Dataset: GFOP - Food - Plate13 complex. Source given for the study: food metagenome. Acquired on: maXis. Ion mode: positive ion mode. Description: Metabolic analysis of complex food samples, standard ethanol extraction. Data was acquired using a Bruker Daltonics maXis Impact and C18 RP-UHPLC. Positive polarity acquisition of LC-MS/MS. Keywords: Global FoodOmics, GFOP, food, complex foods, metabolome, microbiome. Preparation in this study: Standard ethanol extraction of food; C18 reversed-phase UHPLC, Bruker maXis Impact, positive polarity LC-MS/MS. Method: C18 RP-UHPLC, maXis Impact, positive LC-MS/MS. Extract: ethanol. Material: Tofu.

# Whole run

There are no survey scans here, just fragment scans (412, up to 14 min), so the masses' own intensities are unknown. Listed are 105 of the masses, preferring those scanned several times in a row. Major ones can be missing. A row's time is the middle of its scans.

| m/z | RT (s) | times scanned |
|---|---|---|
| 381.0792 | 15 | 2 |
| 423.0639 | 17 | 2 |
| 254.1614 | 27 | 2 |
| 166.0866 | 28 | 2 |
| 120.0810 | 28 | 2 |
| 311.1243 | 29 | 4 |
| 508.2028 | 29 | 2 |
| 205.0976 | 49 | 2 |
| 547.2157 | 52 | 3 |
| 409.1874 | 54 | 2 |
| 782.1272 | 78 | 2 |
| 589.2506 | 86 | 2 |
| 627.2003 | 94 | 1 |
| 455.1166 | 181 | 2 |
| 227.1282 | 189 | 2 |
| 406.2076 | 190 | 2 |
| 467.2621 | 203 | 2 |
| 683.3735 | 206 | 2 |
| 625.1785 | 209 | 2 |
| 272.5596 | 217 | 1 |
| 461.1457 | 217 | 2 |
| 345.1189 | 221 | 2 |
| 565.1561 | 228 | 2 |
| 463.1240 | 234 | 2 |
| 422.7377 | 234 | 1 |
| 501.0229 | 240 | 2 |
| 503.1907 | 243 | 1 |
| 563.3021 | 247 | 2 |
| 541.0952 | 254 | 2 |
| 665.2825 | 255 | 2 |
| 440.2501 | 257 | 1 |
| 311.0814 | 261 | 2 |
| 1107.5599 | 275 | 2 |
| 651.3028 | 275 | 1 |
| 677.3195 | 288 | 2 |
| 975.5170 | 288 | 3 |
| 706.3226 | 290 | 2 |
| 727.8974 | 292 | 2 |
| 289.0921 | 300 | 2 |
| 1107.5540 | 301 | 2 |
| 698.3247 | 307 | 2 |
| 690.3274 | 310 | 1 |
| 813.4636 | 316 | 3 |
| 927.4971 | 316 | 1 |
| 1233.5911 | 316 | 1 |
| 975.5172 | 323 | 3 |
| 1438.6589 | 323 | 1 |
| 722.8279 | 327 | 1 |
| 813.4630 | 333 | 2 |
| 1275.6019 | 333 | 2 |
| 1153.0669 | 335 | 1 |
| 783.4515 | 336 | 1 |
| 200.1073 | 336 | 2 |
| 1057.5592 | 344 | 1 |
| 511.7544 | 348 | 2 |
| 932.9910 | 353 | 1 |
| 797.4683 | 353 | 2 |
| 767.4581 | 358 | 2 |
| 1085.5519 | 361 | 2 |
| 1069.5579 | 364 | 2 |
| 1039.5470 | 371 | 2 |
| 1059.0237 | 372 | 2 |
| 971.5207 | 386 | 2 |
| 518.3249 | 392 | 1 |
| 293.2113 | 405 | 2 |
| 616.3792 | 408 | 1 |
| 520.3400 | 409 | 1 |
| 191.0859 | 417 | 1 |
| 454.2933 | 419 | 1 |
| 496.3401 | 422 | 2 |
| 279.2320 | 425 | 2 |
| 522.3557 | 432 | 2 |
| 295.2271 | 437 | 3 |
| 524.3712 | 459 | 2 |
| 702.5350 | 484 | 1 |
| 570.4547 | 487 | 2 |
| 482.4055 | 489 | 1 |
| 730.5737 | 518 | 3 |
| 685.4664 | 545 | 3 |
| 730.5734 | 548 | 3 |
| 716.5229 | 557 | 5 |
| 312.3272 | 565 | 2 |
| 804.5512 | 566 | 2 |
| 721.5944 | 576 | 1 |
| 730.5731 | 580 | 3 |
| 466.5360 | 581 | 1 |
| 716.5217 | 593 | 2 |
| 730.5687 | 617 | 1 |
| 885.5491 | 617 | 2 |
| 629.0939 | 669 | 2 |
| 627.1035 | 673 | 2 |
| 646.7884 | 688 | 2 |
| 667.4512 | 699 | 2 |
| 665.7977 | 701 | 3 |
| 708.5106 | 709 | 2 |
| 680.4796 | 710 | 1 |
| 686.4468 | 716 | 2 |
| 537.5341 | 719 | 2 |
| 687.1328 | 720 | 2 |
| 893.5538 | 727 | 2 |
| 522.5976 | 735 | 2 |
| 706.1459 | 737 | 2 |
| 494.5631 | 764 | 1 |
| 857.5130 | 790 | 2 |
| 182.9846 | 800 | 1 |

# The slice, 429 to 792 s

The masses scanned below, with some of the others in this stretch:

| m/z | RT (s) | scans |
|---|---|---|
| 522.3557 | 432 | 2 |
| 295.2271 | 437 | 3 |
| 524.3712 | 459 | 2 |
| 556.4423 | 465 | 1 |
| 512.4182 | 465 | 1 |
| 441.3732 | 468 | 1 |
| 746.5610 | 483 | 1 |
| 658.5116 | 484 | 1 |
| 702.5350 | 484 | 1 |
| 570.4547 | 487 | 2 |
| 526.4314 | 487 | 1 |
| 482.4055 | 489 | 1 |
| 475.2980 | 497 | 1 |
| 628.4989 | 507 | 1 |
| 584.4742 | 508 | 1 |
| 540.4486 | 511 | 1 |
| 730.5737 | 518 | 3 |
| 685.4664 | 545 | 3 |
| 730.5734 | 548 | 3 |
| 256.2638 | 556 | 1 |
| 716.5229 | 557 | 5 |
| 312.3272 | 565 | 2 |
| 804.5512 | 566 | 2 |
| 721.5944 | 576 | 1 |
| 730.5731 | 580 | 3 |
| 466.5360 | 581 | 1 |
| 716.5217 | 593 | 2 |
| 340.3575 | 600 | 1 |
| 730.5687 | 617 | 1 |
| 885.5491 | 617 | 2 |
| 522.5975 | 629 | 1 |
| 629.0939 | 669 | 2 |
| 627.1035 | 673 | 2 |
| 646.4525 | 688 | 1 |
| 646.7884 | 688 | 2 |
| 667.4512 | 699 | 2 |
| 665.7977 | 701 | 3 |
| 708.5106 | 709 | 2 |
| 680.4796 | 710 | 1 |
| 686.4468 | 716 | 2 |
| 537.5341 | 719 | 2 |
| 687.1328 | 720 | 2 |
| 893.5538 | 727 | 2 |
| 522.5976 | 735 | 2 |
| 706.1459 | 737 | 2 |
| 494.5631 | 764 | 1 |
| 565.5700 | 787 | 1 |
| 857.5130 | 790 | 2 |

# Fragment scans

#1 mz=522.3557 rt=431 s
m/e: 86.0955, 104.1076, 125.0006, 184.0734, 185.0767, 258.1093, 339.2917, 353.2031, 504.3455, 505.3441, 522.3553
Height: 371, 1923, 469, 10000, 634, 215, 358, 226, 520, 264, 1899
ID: LPC 18:1, C26H52NO7P, [M+H]+; lysophosphatidylcholine by its class-specific fragments. Double-bond position and branching are not determined.
Peak formulas, by exact mass:
  m/z 104.1076 C5H14NO+
  m/z 125.0006 C2H6O4P+
  m/z 184.0734 C5H15NO4P+
  m/z 504.3455 C26H51NO6P+
  m/z 522.3553 C26H53NO7P+ (precursor)

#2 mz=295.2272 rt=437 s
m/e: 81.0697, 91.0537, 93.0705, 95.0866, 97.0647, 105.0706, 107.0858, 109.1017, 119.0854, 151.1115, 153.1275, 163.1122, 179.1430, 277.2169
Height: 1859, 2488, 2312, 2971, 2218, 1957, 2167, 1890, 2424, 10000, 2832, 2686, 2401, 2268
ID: C18H30O3, [M+H]+: FA 18:3;O or an isomer (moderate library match). Compound class: fatty acid.
Peak formulas, by exact mass:
  m/z 81.0697 C6H9+
  m/z 91.0537 C7H7+
  m/z 93.0705 C7H9+
  m/z 95.0866 C7H11+
  m/z 97.0647 C6H9O+
  m/z 105.0706 C8H9+
  m/z 107.0858 C8H11+
  m/z 109.1017 C8H13+
  m/z 119.0854 C9H11+
  m/z 151.1115 C10H15O+
  m/z 153.1275 C10H17O+
  m/z 163.1122 C11H15O+
  m/z 179.1430 C12H19O+
  m/z 277.2169 C18H29O2+

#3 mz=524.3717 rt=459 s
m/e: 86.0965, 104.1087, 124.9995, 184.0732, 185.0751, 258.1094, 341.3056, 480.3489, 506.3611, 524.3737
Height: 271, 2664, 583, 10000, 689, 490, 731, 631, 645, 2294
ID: [M+H]+ of LPC 18:0, C26H54NO7P; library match, given at the level the spectrum supports. Branching and the place of the chain on the backbone are not determined. Class: lysophosphatidylcholine.
Peak formulas, by exact mass:
  m/z 86.0965 C5H12N+
  m/z 124.9995 C2H6O4P+
  m/z 184.0732 C5H15NO4P+
  m/z 258.1094 C8H21NO6P+
  m/z 341.3056 C21H41O3+
  m/z 506.3611 C26H53NO6P+
  m/z 524.3737 C26H55NO7P+ (precursor)

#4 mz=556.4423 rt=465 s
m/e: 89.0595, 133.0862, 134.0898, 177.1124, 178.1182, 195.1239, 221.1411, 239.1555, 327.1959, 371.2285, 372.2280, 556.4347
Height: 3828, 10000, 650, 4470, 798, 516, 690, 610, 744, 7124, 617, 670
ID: [M+NH4]+ of C28H58O9; probably Octaethylene glycol monododecyl ether, CCCCCCCCCCCCOCCOCCOCCOCCOCCOCCOCCOCCO or a near isomer. (p = 0.74). Class: Organooxygen compounds.
Peak formulas, by exact mass:
  m/z 89.0595 C4H9O2+
  m/z 133.0862 C6H13O3+
  m/z 177.1124 C8H17O4+
  m/z 195.1239 C8H19O5+
  m/z 371.2285 C16H35O9+

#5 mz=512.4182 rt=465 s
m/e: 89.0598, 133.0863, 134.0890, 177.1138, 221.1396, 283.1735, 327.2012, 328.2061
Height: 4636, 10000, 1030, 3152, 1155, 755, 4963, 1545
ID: C26H58NO8+; most likely C26H54O8 as [M+NH4]+. No structure assigned. (p = 0.93). Class: Organooxygen compounds.
Peak formulas, by exact mass:
  m/z 89.0598 C4H9O2+
  m/z 133.0863 C6H13O3+
  m/z 221.1396 C10H21O5+
  m/z 327.2012 C14H31O8+
Candidates for C26H54O8 [M+NH4]+, with the chance of each:
  Dodecylheptaglycol, CCCCCCCCCCCCOCCOCCOCCOCCOCCOCCOCCO, p=38%
  CCCCCCCCCCC(C)OCCOCCOCCOCCOCCOCCOCCO (in silico), p=4%
  CCCCCCCC(CCCC)OCCOCCOCCOCCOCCOCCOCCO, p=4%
  other, p=54%

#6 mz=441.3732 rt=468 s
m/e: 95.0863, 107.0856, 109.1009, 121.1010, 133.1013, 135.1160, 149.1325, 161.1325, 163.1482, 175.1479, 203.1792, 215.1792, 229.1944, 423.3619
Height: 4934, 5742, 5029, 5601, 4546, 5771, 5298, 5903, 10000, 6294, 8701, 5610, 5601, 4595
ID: [M+H]+ of Soyaspongenol C (C30H48O2); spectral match. C1=CC(C)(C)CC2C3=CCC4C5(C)CCC(O)C(C)(CO)C5CCC4(C)C3(C)CCC12C. Belongs to Lipids and lipid-like molecules / Prenol lipids.
Peak formulas, by exact mass:
  m/z 95.0863 C7H11+
  m/z 107.0856 C8H11+
  m/z 109.1009 C8H13+
  m/z 121.1010 C9H13+
  m/z 133.1013 C10H13+
  m/z 149.1325 C11H17+
  m/z 161.1325 C12H17+
  m/z 163.1482 C12H19+
  m/z 175.1479 C13H19+
  m/z 203.1792 C15H23+
  m/z 215.1792 C16H23+
  m/z 229.1944 C17H25+
  m/z 423.3619 C30H47O+

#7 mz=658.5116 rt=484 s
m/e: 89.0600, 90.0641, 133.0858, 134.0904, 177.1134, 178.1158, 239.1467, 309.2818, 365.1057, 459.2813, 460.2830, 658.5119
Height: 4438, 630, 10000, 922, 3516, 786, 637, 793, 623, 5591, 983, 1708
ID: C33H72NO11+; most likely C33H68O11 as [M+NH4]+. No structure assigned. (p = 0.70). Class: Organooxygen compounds. A better scan would help confirm this.
Peak formulas, by exact mass:
  m/z 89.0600 C4H9O2+
  m/z 133.0858 C6H13O3+
  m/z 177.1134 C8H17O4+
  m/z 459.2813 C20H43O11+
  m/z 658.5119 C33H72NO11+ (precursor)
Candidates for C33H68O11 [M+NH4]+, with the chance of each:
  CCCCCCCCCCCC(C)OCCOCCOCCOCCOCCOCCOCCOCCOCCOCCO, p=13%
  C13-Alcohol-10-ethoxylate, CCCCCCCCCCCCCOCCOCCOCCOCCOCCOCCOCCOCCOCCOCCO, p=8%
  other, p=79%

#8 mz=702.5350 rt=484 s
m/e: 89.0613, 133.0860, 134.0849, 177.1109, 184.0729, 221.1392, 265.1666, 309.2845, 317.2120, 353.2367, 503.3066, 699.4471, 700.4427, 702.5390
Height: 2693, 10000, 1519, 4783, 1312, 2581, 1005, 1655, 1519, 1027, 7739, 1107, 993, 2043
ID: Best ion formula, uncertain: C35H76NO12+. (p = 0.63).
Peak formulas, by exact mass:
  m/z 133.0860 C6H13O3+
  m/z 221.1392 C10H21O5+
  m/z 265.1666 C15H23NO3+•
  m/z 317.2120 C20H29O3+
  m/z 353.2367 C23H31NO2+•
  m/z 503.3066 C22H47O12+
  m/z 702.5390 C35H76NO12+ (precursor)
Candidates for C35H72O12 [M+NH4]+, with the chance of each:
  CCCCCCCCCCCCCOCCOCCOCCOCCOCCOCCOCCOCCOCCOCCOCCO, p=26%
  CCCCCCCCCCCC(C)OCCOCCOCCOCCOCCOCCOCCOCCOCCOCCOCCO (in silico), p=4%
  other, p=70%

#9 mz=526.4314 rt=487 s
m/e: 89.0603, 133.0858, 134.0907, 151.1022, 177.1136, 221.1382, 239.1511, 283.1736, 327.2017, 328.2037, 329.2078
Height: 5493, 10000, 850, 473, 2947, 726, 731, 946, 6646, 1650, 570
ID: C27H60NO8+; most likely C27H56O8 as [M+NH4]+. No structure assigned. (p = 0.97). Class: Organooxygen compounds.
Peak formulas, by exact mass:
  m/z 327.2017 C14H31O8+
Candidates for C27H56O8 [M+NH4]+, with the chance of each:
  CCCCCCCCCCCCCOCCOCCOCCOCCOCCOCCOCCO, p=19%
  CCCCCCCCCCCC(C)OCCOCCOCCOCCOCCOCCOCCO (in silico), p=10%
  other, p=71%

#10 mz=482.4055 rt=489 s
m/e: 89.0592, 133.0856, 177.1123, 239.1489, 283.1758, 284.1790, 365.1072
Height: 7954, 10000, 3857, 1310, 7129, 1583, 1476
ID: C25H56NO7+; most likely C25H52O7 as [M+NH4]+. No structure assigned. (p = 0.88). Class: Organooxygen compounds.
Peak formulas, by exact mass:
  m/z 239.1489 C10H23O6+
  m/z 283.1758 C12H27O7+
Candidates for C25H52O7 [M+NH4]+, with the chance of each:
  CCCCCCCCCCCCCOCCOCCOCCOCCOCCOCCO, p=27%
  CCCCCCCCCCCC(C)OCCOCCOCCOCCOCCOCCO (in silico), p=8%
  other, p=65%

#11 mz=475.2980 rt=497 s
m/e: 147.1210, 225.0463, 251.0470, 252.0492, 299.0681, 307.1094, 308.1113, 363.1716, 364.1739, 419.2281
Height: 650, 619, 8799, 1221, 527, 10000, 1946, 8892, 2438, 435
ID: C28H44O4P+; most likely C28H43O4P as [M+H]+. No structure assigned. (p = 0.90). Class: Organic phosphoric acids and derivatives.
Peak formulas, by exact mass:
  m/z 251.0470 C12H12O4P+
  m/z 307.1094 C16H20O4P+
  m/z 363.1716 C20H28O4P+

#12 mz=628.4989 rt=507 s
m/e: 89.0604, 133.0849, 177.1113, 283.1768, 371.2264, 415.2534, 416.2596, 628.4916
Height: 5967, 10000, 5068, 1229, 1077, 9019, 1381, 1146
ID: C32H70NO10+; most likely C32H66O10 as [M+NH4]+. No structure assigned. (p = 0.76). Class: Organooxygen compounds.
Peak formulas, by exact mass:
  m/z 89.0604 C4H9O2+
  m/z 283.1768 C12H27O7+
  m/z 371.2264 C16H35O9+
  m/z 415.2534 C18H39O10+
Candidates for C32H66O10 [M+NH4]+, with the chance of each:
  CCCCCCCCCCCCCCOCCOCCOCCOCCOCCOCCOCCOCCOCCO, p=29%
  CCCCCCCCCCCCC(C)OCCOCCOCCOCCOCCOCCOCCOCCOCCO (in silico), p=4%
  other, p=67%

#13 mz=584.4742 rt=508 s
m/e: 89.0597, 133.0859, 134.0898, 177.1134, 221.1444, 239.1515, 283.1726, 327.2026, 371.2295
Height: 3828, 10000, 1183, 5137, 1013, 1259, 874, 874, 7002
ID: Tentatively CCCCCCCCCCCCCCOCCOCCOCCOCCOCCOCCOCCOCCO or a related isomer (C30H62O9, [M+NH4]+). (p = 0.58). Class: Organooxygen compounds.
Peak formulas, by exact mass:
  m/z 89.0597 C4H9O2+
  m/z 133.0859 C6H13O3+
  m/z 177.1134 C8H17O4+
  m/z 239.1515 C13H21NO3+•
  m/z 327.2026 C14H31O8+
  m/z 371.2295 C16H35O9+

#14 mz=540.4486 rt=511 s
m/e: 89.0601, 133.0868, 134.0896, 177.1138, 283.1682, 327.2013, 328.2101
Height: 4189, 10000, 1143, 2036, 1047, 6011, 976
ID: Tentatively CCCCCCCCCCCCCCOCCOCCOCCOCCOCCOCCOCCO or a related isomer (C28H58O8, [M+NH4]+). (p = 0.59). Class: Organooxygen compounds.
Peak formulas, by exact mass:
  m/z 327.2013 C14H31O8+

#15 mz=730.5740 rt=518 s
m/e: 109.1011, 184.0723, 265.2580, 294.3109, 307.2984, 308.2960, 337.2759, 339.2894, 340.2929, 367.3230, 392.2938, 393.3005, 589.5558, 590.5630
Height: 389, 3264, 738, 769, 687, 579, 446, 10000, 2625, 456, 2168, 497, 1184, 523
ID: Composition C41H81NO7P+; not identified further. (p = 0.99). Class: Glycerophospholipids.
Peak formulas, by exact mass:
  m/z 307.2984 C21H39O+
  m/z 308.2960 C20H38NO+
  m/z 337.2759 C21H37O3+
  m/z 339.2894 C21H39O3+
  m/z 367.3230 C23H43O3+
  m/z 393.3005 C24H41O4+
  m/z 589.5558 C39H73O3+
  m/z 590.5630 C35H77NO3P+

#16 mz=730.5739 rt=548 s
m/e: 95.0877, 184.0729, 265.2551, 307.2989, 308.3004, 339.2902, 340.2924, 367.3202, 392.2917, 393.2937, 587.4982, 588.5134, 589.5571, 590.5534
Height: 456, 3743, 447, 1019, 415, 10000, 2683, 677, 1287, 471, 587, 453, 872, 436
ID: Composition C41H81NO7P+; not identified further. (p = 0.99). Class: Glycerophospholipids.
Peak formulas, by exact mass:
  m/z 184.0729 C5H15NO4P+
  m/z 307.2989 C21H39O+
  m/z 339.2902 C21H39O3+
  m/z 367.3202 C23H43O3+
  m/z 392.2917 C20H43NO4P+
  m/z 588.5134 C34H71NO4P+
  m/z 589.5571 C39H73O3+
  m/z 590.5534 C38H72NO3+

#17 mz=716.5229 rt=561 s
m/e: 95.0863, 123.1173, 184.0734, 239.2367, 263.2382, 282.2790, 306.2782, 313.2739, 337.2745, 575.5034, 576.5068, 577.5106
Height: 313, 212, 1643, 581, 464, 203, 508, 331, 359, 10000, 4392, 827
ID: Composition C39H75NO8P+; not identified further. (p = 1.00). Class: Glycerophospholipids.
Peak formulas, by exact mass:
  m/z 184.0734 C5H15NO4P+
  m/z 239.2367 C16H31O+
  m/z 263.2382 C18H31O+
  m/z 306.2782 C20H36NO+
  m/z 575.5034 C37H67O4+

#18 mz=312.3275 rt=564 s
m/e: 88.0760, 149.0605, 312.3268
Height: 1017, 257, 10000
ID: Composition C20H42NO+; not identified further. (p = 1.00).
Peak formulas, by exact mass:
  m/z 88.0760 C4H10NO+
  m/z 312.3268 C20H42NO+ (precursor)

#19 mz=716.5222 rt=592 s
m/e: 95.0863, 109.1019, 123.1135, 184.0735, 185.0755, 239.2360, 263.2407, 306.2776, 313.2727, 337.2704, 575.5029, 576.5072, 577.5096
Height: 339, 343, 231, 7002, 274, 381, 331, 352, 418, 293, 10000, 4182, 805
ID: Composition C39H75NO8P+; not identified further. (p = 1.00). Class: Glycerophospholipids.
Peak formulas, by exact mass:
  m/z 184.0735 C5H15NO4P+
  m/z 313.2727 C19H37O3+
  m/z 575.5029 C37H67O4+

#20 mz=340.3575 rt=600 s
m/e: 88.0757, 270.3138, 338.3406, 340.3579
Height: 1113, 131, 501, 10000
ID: C22H46NO+; most likely C22H45NO as [M+H]+. No structure assigned. (p = 0.98).
Peak formulas, by exact mass:
  m/z 88.0757 C4H10NO+
  m/z 340.3579 C22H46NO+ (precursor)
Candidates for C22H45NO [M+H]+, with the chance of each:
  N-octadecylbutanamide, CCCCCCCCCCCCCCCCCCNC(=O)CCC, p=11%
  4-octadecylmorpholine, CCCCCCCCCCCCCCCCCCN1CCOCC1, p=6%
  2-methyl-N-octadecylpropanamide, CCCCCCCCCCCCCCCCCCNC(=O)C(C)C, p=3%
  other, p=80%

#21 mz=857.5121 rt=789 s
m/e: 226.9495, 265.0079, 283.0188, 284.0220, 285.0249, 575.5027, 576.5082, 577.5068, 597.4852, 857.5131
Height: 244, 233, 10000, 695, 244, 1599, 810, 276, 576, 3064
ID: C43H79NaO13P+; most likely C43H79O13P as [M+Na]+. No structure assigned. (p = 0.99). Class: Glycerophospholipids.
Peak formulas, by exact mass:
  m/z 283.0188 C6H13NaO9P+
  m/z 857.5131 C43H79NaO13P+ (precursor)

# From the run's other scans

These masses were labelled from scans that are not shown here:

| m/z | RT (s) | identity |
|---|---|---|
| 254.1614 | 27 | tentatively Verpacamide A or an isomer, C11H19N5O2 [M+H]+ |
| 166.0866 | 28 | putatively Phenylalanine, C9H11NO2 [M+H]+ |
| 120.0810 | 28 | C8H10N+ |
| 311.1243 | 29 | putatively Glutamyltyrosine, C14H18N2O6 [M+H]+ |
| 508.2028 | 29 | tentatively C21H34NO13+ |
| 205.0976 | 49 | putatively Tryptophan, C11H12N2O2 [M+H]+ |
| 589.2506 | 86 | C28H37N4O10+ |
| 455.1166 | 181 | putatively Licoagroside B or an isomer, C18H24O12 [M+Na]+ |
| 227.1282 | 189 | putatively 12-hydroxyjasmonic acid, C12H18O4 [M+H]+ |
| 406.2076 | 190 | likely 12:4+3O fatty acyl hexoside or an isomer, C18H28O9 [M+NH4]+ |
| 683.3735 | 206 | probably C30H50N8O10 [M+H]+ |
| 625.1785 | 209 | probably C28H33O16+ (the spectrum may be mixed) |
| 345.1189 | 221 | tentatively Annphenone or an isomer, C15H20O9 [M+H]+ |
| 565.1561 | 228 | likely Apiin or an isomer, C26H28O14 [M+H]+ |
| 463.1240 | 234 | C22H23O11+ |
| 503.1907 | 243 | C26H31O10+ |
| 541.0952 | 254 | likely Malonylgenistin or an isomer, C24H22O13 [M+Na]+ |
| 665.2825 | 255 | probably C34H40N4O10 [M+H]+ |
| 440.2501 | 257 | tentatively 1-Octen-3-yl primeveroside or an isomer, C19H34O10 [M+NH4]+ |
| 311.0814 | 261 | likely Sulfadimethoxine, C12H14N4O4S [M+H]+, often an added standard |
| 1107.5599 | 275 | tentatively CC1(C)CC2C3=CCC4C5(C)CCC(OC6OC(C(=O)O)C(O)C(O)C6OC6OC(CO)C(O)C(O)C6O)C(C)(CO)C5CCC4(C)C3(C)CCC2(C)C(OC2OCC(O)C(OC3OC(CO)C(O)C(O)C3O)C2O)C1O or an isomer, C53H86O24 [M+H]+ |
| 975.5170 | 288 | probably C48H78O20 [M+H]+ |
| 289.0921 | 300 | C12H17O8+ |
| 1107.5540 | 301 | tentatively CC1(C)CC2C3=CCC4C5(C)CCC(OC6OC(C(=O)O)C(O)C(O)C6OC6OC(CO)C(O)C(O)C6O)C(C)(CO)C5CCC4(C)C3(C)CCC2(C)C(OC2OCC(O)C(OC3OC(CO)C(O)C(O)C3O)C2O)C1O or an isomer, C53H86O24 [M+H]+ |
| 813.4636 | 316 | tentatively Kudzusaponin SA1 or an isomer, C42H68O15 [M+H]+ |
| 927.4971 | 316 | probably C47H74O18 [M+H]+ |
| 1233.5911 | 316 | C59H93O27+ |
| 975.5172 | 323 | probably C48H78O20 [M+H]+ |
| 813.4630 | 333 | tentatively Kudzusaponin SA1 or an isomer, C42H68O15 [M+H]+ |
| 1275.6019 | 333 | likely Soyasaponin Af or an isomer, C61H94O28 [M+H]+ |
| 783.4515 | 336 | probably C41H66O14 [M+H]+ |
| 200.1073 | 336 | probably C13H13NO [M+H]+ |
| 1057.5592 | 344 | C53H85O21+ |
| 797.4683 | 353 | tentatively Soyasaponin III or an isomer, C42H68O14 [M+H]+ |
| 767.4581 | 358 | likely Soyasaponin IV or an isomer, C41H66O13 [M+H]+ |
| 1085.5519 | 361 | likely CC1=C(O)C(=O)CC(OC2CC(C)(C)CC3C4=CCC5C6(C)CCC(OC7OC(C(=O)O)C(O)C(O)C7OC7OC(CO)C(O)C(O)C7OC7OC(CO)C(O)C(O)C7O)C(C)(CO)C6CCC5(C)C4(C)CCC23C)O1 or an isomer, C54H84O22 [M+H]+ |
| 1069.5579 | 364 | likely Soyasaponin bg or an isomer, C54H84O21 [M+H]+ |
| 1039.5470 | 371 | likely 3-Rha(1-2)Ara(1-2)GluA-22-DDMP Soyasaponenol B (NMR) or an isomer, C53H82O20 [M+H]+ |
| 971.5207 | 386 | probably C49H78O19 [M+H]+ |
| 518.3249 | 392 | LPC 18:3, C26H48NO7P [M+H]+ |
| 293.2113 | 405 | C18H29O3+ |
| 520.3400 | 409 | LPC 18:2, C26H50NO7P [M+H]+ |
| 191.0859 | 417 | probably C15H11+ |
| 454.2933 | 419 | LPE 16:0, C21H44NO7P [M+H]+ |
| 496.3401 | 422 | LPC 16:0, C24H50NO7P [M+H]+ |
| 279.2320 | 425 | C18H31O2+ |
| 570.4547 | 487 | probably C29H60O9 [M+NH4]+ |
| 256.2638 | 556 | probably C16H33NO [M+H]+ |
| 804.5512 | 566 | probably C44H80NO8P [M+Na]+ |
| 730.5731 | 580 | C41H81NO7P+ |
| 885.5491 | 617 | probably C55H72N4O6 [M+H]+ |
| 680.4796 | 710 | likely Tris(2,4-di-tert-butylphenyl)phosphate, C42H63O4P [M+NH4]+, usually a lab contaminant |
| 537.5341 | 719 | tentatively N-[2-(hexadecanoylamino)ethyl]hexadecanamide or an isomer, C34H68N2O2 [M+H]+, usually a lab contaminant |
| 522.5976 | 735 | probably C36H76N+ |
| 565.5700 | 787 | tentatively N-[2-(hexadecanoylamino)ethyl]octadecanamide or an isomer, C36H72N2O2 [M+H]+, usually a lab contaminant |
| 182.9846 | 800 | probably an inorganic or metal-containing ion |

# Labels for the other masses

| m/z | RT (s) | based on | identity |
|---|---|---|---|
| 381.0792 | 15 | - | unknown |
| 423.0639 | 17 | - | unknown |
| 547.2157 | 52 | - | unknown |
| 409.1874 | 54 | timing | probably [2M+H]+ of the molecule that gives 205.0976 (putatively Tryptophan) |
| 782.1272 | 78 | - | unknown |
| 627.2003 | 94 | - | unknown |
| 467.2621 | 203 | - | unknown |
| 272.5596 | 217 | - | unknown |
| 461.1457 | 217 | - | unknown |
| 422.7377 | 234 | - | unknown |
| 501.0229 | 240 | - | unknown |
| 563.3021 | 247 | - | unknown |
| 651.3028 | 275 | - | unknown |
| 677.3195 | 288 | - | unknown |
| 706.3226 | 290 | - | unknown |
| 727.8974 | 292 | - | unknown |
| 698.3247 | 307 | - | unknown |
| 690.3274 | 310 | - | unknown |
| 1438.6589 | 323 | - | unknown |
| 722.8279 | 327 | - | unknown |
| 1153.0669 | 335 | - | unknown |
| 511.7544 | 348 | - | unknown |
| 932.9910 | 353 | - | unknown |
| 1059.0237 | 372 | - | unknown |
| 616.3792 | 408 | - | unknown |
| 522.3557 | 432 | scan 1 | LPC 18:1, C26H52NO7P [M+H]+ |
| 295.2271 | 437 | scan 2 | tentatively FA 18:3;O or an isomer, C18H30O3 [M+H]+ |
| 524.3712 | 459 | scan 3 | putatively LPC 18:0, C26H54NO7P [M+H]+ |
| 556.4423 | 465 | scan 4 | likely Octaethylene glycol monododecyl ether or an isomer, C28H58O9 [M+NH4]+, usually a lab contaminant |
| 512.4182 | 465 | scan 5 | probably C26H54O8 [M+NH4]+ |
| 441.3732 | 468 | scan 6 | putatively Soyaspongenol C, C30H48O2 [M+H]+ |
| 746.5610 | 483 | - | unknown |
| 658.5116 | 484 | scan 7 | probably C33H68O11 [M+NH4]+ |
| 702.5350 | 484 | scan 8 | tentatively C35H76NO12+ |
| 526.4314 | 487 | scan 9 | probably C27H56O8 [M+NH4]+ |
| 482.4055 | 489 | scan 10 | probably C25H52O7 [M+NH4]+ |
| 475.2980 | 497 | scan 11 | probably C28H43O4P [M+H]+ |
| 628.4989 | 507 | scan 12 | probably C32H66O10 [M+NH4]+ |
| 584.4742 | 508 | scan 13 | tentatively CCCCCCCCCCCCCCOCCOCCOCCOCCOCCOCCOCCOCCO or an isomer, C30H62O9 [M+NH4]+, usually a lab contaminant |
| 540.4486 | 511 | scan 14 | tentatively CCCCCCCCCCCCCCOCCOCCOCCOCCOCCOCCOCCO or an isomer, C28H58O8 [M+NH4]+, usually a lab contaminant |
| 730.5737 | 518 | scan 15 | C41H81NO7P+ |
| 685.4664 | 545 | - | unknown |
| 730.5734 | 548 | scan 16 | C41H81NO7P+ |
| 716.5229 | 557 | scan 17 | C39H75NO8P+ |
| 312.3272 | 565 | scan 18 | C20H42NO+ |
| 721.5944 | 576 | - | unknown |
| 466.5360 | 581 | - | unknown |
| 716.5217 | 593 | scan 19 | C39H75NO8P+ |
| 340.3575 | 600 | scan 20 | probably C22H45NO [M+H]+ |
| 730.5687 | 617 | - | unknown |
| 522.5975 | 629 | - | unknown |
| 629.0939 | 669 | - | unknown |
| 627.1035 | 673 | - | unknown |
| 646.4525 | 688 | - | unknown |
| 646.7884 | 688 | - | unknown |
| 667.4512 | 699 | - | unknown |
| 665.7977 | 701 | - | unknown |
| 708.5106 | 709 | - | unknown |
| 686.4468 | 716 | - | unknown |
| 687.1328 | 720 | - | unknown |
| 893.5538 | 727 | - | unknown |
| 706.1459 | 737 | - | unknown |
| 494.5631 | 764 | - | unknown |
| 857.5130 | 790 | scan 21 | probably C43H79O13P [M+Na]+ |

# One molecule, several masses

- At 49 s, 2 masses probably come from one molecule, putatively Tryptophan (C11H12N2O2): 205.0976 [M+H]+ and 409.1874 [2M+H]+.